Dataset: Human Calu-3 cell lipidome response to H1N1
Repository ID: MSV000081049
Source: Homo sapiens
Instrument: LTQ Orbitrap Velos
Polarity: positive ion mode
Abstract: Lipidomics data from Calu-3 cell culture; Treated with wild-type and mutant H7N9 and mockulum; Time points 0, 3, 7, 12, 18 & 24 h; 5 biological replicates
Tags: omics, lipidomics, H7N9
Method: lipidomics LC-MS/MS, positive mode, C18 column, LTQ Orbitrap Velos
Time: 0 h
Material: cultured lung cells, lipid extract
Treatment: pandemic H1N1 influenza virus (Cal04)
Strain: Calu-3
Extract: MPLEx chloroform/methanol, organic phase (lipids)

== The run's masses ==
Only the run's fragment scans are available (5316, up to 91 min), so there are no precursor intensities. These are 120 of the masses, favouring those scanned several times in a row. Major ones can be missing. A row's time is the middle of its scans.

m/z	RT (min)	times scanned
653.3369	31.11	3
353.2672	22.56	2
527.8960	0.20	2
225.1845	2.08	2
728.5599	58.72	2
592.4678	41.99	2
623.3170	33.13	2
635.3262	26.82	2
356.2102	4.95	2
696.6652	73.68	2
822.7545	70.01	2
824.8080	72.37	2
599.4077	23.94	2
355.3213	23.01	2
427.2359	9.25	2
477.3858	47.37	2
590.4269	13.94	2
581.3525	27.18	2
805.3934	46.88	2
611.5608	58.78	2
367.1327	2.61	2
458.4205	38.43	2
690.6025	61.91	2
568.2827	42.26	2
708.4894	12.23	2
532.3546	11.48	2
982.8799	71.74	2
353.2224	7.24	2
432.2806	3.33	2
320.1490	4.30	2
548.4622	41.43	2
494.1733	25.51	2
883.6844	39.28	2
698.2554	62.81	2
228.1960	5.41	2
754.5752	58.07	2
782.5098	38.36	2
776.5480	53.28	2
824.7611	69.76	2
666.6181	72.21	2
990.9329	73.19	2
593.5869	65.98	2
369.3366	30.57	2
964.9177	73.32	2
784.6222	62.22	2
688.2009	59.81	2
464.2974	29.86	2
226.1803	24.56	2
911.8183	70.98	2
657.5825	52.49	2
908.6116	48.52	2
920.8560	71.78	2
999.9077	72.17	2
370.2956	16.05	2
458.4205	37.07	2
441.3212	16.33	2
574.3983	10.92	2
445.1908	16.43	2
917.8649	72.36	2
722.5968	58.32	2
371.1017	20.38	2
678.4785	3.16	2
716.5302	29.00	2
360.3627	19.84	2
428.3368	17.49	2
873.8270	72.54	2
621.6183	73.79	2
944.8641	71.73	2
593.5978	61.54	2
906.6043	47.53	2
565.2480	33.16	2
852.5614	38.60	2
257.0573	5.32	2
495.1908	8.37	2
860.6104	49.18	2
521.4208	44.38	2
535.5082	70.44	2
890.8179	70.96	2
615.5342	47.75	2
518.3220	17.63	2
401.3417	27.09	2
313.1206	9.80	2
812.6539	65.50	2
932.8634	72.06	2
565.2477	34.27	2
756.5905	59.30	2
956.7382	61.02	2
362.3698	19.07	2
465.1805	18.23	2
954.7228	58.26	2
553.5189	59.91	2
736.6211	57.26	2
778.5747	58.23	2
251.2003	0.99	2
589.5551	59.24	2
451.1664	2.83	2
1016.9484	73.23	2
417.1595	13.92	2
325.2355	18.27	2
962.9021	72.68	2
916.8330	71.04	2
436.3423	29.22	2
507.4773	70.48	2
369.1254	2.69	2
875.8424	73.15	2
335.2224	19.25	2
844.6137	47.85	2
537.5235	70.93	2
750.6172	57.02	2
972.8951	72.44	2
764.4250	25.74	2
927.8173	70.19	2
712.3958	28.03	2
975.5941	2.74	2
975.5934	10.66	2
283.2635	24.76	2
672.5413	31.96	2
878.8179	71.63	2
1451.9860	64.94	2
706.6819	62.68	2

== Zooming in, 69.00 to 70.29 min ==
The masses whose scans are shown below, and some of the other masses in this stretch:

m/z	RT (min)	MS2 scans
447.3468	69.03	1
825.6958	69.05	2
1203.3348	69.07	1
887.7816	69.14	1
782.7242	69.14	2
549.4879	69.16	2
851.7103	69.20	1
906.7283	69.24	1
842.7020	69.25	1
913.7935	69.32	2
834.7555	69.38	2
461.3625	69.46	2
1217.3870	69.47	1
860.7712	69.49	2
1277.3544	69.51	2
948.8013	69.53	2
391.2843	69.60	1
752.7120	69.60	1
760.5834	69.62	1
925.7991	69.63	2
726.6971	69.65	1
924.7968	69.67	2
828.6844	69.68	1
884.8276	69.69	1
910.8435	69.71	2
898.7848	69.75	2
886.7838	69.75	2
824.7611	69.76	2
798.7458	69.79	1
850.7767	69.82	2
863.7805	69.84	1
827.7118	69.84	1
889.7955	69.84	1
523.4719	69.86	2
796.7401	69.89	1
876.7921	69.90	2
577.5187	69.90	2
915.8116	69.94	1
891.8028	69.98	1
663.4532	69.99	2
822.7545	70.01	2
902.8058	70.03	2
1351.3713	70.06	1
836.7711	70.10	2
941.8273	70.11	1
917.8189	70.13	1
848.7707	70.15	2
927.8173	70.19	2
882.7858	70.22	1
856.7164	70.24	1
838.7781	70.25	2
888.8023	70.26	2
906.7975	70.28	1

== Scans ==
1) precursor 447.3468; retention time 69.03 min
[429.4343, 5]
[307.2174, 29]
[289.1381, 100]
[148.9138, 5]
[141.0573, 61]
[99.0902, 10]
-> Ion formula probably C28H47O4+. This scan alone may not settle the call. Much of the strong signal is not assigned to this ion.

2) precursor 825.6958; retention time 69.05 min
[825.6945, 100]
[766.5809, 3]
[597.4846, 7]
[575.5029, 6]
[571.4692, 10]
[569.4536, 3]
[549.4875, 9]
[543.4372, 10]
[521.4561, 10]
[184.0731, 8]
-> No confident formula. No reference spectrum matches.

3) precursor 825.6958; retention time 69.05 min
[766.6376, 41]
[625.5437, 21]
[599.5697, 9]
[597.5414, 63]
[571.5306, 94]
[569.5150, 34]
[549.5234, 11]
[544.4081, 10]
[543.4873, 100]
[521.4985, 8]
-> The ion is C51H94NaO6+. This scan alone may not settle the call.

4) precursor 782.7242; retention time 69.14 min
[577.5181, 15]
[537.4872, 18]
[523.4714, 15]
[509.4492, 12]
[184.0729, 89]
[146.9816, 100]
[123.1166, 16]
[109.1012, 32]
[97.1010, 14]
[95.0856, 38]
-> Small ions: 123.1166 C9H15+, 109.1012 C8H13+, 97.1010 C7H13+, 95.0856 C7H11+. No confident formula. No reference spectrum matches.

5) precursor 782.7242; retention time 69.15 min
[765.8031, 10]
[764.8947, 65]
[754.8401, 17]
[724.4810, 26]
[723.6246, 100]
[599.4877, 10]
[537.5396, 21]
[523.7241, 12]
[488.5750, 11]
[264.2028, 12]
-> Ion formula probably C48H96NO6+.

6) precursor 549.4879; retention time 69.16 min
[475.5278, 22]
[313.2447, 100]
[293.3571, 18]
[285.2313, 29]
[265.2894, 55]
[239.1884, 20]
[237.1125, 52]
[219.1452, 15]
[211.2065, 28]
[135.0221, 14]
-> Ion formula probably C35H65O4+.

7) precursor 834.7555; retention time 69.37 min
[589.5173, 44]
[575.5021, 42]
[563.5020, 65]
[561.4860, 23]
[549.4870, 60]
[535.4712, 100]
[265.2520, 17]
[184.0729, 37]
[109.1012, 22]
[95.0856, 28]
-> Lipid: TG 49:2 (C52H96O6, [M+NH4]+).
Annotated peaks: 95.0856 C7H11+; 109.1012 C8H13+; 265.2520 C18H33O+; 535.4712 C34H63O4+; 549.4870 C35H65O4+; 561.4860 C36H65O4+; 563.5020 C36H67O4+; 575.5021 C37H67O4+; 589.5173 C38H69O4+

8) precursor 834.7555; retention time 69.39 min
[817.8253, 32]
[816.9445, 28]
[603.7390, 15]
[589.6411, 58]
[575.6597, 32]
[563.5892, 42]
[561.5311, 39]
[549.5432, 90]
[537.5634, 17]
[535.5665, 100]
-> Ion formula probably C52H100NO6+.

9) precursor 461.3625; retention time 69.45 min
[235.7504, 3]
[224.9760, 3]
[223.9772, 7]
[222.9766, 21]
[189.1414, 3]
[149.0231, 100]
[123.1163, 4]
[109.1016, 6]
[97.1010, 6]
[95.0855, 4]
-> Ranked ion formulas (unconfirmed): C29H49O4+ 0.68. Under C29H49O4+: peaks explained: 149.0231 C8H5O3+, 109.1016 C8H13+, 97.1010 C7H13+, 95.0855 C7H11+. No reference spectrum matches.

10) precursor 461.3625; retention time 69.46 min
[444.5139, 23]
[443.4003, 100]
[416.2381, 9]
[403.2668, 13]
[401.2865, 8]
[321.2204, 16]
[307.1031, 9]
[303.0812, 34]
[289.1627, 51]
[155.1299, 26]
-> Ion formula probably C29H49O4+. This scan alone may not settle the call.

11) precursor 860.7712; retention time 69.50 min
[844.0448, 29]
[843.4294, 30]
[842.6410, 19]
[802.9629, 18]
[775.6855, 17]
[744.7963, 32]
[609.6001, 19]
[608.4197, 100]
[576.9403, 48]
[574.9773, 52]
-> Ion formula probably C54H102NO6+.

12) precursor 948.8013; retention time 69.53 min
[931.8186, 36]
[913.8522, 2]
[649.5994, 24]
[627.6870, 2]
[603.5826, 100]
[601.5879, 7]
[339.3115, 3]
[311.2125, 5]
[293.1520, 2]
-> Ion formula probably C61H106NO6+.

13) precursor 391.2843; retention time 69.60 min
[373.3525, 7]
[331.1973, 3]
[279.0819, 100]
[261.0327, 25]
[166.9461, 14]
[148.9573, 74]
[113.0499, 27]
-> Ion formula probably C24H39O4+. This scan alone may not settle the call. Much of the strong signal is not assigned to this ion.

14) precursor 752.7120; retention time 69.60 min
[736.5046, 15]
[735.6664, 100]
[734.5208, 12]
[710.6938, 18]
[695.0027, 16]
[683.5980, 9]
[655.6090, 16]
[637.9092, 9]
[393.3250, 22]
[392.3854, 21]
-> Ion formula probably C47H94NO5+.

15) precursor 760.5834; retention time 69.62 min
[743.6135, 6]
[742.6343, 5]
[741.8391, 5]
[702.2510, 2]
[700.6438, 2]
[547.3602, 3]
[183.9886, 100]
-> Ion formula probably C42H83NO8P+. This scan alone may not settle the call.

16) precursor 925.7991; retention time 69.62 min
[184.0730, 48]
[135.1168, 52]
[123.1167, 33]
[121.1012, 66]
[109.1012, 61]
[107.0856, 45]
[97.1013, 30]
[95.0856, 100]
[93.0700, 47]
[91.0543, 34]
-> Small ions: 135.1168 C10H15+, 123.1167 C9H15+, 121.1012 C9H13+, 109.1012 C8H13+, 107.0856 C8H11+, 97.1013 C7H13+, 95.0856 C7H11+, 93.0700 C7H9+, 91.0543 C7H7+. Possible markers: 91.0543 (benzyl or tropylium). No confident formula. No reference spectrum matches.

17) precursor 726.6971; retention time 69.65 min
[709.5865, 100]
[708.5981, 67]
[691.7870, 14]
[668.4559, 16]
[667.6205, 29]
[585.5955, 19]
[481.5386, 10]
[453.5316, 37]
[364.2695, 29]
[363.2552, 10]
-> Ion formula probably C45H92NO5+.

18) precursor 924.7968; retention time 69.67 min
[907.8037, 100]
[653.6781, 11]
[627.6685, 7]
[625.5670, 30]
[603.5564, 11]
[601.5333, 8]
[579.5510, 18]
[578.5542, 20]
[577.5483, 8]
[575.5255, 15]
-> Ion formula probably C59H106NO6+. This scan alone may not settle the call.

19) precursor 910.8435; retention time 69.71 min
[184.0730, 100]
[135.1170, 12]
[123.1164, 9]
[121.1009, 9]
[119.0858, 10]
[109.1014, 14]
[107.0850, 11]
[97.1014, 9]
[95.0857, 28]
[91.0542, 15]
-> Small ions: 135.1170 C10H15+, 123.1164 C9H15+, 121.1009 C9H13+, 119.0858 C9H11+, 109.1014 C8H13+, 107.0850 C8H11+, 97.1014 C7H13+, 95.0857 C7H11+, 91.0542 C7H7+. No confident formula. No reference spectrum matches.

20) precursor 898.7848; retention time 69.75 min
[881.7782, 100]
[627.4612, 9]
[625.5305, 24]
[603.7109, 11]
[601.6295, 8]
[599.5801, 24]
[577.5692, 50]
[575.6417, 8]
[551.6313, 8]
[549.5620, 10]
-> Ion formula probably C57H104NO6+.

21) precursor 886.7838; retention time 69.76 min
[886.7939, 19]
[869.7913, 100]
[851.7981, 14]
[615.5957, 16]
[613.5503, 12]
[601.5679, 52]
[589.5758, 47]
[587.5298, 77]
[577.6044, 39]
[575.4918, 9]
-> The ion is C56H104NO6+. This scan alone may not settle the call.

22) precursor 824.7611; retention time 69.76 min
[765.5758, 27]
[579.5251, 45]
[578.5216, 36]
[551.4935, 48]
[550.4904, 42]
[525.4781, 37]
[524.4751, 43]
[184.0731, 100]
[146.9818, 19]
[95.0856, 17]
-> Small ions: 95.0856 C7H11+. No confident formula. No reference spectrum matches.

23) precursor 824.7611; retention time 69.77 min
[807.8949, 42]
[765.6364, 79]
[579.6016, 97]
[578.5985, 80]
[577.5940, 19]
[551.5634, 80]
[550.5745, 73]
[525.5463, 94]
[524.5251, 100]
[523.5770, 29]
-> Ion formula probably C51H100NO6+. What was isolated is the M+2 isotope of that ion.

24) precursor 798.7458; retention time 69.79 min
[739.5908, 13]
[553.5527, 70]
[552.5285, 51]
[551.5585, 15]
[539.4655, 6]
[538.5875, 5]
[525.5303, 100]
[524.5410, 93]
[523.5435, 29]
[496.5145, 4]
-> Ion formula probably C49H98NO6+. What was isolated is the M+2 isotope of that ion.

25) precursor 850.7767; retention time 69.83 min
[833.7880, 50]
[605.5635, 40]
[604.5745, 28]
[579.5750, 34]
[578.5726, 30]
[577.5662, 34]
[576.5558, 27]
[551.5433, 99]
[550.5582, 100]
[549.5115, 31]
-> Ion formula probably C53H102NO6+. What was isolated is the M+2 isotope of that ion.

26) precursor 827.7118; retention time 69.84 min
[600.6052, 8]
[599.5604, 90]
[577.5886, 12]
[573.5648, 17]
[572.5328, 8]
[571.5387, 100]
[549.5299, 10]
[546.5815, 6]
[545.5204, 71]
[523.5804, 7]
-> Ion formula probably C51H96NaO6+. This ion alone may not settle the call.

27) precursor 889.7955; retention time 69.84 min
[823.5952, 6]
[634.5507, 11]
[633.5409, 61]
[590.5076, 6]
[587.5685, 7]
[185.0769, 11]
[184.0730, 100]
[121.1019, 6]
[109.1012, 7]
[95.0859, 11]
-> Small ions: 109.1012 C8H13+, 95.0859 C7H11+. No confident formula. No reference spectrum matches.

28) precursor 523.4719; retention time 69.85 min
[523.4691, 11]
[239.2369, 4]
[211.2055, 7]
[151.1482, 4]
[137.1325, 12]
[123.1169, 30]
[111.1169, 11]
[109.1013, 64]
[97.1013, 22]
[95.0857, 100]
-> The ion is C33H63O4+. Confidence 0.96. Likely class: Glycerolipids.
Annotated peaks: 95.0857 C7H11+; 97.1013 C7H13+; 109.1013 C8H13+; 111.1169 C8H15+; 123.1169 C9H15+; 137.1325 C10H17+; 211.2055 C14H27O+; 239.2369 C16H31O+; 523.4691 C33H63O4+ (precursor)

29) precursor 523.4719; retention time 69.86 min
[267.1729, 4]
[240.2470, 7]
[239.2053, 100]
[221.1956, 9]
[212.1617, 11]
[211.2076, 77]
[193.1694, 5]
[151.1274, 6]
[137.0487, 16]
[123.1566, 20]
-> The ion is C33H63O4+. This scan alone may not settle the call.

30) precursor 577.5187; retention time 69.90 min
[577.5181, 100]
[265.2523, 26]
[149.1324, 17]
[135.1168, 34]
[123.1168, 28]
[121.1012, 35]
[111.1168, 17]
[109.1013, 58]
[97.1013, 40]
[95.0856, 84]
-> The ion is C37H69O4+. Confidence 1.00.
Annotated peaks: 95.0856 C7H11+; 97.1013 C7H13+; 109.1013 C8H13+; 111.1168 C8H15+; 121.1012 C9H13+; 123.1168 C9H15+; 135.1168 C10H15+; 149.1324 C11H17+; 265.2523 C18H33O+; 577.5181 C37H69O4+ (precursor)

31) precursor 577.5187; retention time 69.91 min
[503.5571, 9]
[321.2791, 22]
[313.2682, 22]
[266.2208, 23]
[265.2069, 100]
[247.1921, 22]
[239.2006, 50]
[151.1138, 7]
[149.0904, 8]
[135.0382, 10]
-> The ion is C37H69O4+. This scan alone may not settle the call.

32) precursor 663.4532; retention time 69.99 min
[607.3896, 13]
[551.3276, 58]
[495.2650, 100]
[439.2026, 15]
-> Tris(2,4-di-tert-butylphenyl)phosphate, C42H63O4P, [M+H]+, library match (level 2). SMILES CC(C)(C)c1ccc(OP(=O)(Oc2ccc(C(C)(C)C)cc2C(C)(C)C)Oc2ccc(C(C)(C)C)cc2C(C)(C)C)c(C(C)(C)C)c1.
Annotated peaks: 439.2026 C26H32O4P+; 495.2650 C30H40O4P+ loss of C12H24; 551.3276 C34H48O4P+ loss of C8H16; 607.3896 C38H56O4P+ loss of C4H8

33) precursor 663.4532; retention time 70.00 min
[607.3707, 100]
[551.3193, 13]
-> The ion is C42H64O4P+. This scan alone may not settle the call. Much of the strong signal is not assigned to this ion.

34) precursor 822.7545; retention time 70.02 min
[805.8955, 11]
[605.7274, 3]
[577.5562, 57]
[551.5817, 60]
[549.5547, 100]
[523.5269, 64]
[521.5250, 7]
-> Ion formula probably C51H100NO6+. This scan alone may not settle the call.

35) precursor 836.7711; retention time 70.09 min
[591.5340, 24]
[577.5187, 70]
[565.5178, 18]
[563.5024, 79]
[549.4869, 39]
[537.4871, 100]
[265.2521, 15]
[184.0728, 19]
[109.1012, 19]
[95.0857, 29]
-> [M+NH4]+ of TG 49:1, C52H98O6 (rule-based lipid annotation).
Annotated peaks: 95.0857 C7H11+; 109.1012 C8H13+; 265.2521 C18H33O+; 537.4871 C34H65O4+; 549.4869 C35H65O4+; 563.5024 C36H67O4+; 565.5178 C36H69O4+; 577.5187 C37H69O4+; 591.5340 C38H71O4+

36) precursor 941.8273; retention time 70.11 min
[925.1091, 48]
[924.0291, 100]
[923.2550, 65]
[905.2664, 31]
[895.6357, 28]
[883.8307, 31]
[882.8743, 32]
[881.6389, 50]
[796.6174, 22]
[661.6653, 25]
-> Ion formula probably C59H109N2O6+. This ion alone may not settle the call.

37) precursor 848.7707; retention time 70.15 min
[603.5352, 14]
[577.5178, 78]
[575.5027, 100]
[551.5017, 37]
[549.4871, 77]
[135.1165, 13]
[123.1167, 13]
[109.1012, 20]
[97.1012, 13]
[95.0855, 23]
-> Level 3: TG 50:2 | C53H98O6 | [M+NH4]+.
Annotated peaks: 95.0855 C7H11+; 97.1012 C7H13+; 109.1012 C8H13+; 123.1167 C9H15+; 135.1165 C10H15+; 549.4871 C35H65O4+; 551.5017 C35H67O4+; 575.5027 C37H67O4+; 577.5178 C37H69O4+; 603.5352 C39H71O4+

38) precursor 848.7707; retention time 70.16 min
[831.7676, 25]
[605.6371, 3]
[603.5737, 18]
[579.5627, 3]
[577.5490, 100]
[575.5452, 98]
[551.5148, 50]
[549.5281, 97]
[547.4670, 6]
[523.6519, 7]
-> The ion is C53H102NO6+. This scan alone may not settle the call.

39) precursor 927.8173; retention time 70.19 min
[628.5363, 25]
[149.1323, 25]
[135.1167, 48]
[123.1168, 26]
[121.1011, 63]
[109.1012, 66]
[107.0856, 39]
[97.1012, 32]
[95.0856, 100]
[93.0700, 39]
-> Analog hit: TG 54:5 | [M+NH4]+ | delta +29.0265 | +CH3N. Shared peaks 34, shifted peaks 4. That gives C58H103NO6 ([M+NH4]+). Treat the relationship as a lead only.
Annotated peaks: 93.0700 C7H9+; 95.0856 C7H11+; 97.1012 C7H13+; 107.0856 C8H11+; 109.1012 C8H13+; 121.1011 C9H13+; 123.1168 C9H15+; 135.1167 C10H15+; 149.1323 C11H17+

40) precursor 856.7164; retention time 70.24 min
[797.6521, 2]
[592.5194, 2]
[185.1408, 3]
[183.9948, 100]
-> Ion formula probably C50H99NO7P+. This scan alone may not settle the call.

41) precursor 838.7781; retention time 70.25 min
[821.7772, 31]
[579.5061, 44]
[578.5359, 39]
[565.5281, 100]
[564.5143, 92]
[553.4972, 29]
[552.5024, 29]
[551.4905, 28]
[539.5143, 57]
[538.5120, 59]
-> Ion formula probably C52H102NO6+. What was isolated is the M+2 isotope of that ion.

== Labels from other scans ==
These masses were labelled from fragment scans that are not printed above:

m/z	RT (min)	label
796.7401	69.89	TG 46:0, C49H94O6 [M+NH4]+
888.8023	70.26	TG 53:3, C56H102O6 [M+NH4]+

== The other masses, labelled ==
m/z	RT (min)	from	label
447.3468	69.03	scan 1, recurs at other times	tentatively C28H47O4+ (the spectrum may be mixed) (perhaps background, or a peak's tail)
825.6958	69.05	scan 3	probably C51H94NaO6+
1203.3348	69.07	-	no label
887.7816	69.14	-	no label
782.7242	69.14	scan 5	tentatively C48H96NO6+
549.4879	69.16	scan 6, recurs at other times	tentatively C35H65O4+ (perhaps background, or a peak's tail)
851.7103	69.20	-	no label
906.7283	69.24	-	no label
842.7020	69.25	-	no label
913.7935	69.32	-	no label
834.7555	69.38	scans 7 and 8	TG 49:2, C52H96O6 [M+NH4]+
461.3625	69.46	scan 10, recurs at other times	tentatively C29H49O4+ (perhaps background, or a peak's tail)
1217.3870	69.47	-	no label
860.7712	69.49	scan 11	tentatively C54H102NO6+
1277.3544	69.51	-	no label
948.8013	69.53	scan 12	tentatively C61H106NO6+
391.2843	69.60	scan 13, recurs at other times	tentatively C24H39O4+ (the spectrum may be mixed) (perhaps background, or a peak's tail)
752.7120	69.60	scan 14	tentatively C47H94NO5+
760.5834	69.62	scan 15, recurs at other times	tentatively C42H83NO8P+ (perhaps background, or a peak's tail)
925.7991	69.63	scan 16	no label
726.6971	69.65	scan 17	tentatively C45H92NO5+
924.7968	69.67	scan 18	tentatively C59H106NO6+
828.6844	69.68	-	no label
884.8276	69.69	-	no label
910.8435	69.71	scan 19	no label
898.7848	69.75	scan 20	tentatively C57H104NO6+
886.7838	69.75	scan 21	probably C56H104NO6+
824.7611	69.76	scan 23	perhaps an isotope peak of C51H100NO6+
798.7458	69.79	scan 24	perhaps an isotope peak of C49H98NO6+
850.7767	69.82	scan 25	perhaps an isotope peak of C53H102NO6+
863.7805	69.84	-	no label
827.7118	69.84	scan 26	tentatively C51H96NaO6+
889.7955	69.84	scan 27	no label
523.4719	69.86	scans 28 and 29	C33H63O4+
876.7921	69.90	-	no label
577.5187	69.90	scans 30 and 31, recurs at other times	C37H69O4+ (perhaps background, or a peak's tail)
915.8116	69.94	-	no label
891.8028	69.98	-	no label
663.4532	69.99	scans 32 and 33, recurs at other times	putatively Tris(2,4-di-tert-butylphenyl)phosphate, C42H63O4P [M+H]+, usually a lab contaminant (perhaps background, or a peak's tail)
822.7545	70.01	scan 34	tentatively C51H100NO6+
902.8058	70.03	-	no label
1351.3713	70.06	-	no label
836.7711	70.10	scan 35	TG 49:1, C52H98O6 [M+NH4]+
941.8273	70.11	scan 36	tentatively C59H109N2O6+
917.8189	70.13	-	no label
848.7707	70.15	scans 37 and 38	TG 50:2, C53H98O6 [M+NH4]+
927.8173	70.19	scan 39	probably C58H103NO6 [M+NH4]+
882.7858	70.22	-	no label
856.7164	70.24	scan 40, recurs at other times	tentatively C50H99NO7P+ (perhaps background, or a peak's tail)
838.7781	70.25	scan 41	perhaps an isotope peak of C52H102NO6+
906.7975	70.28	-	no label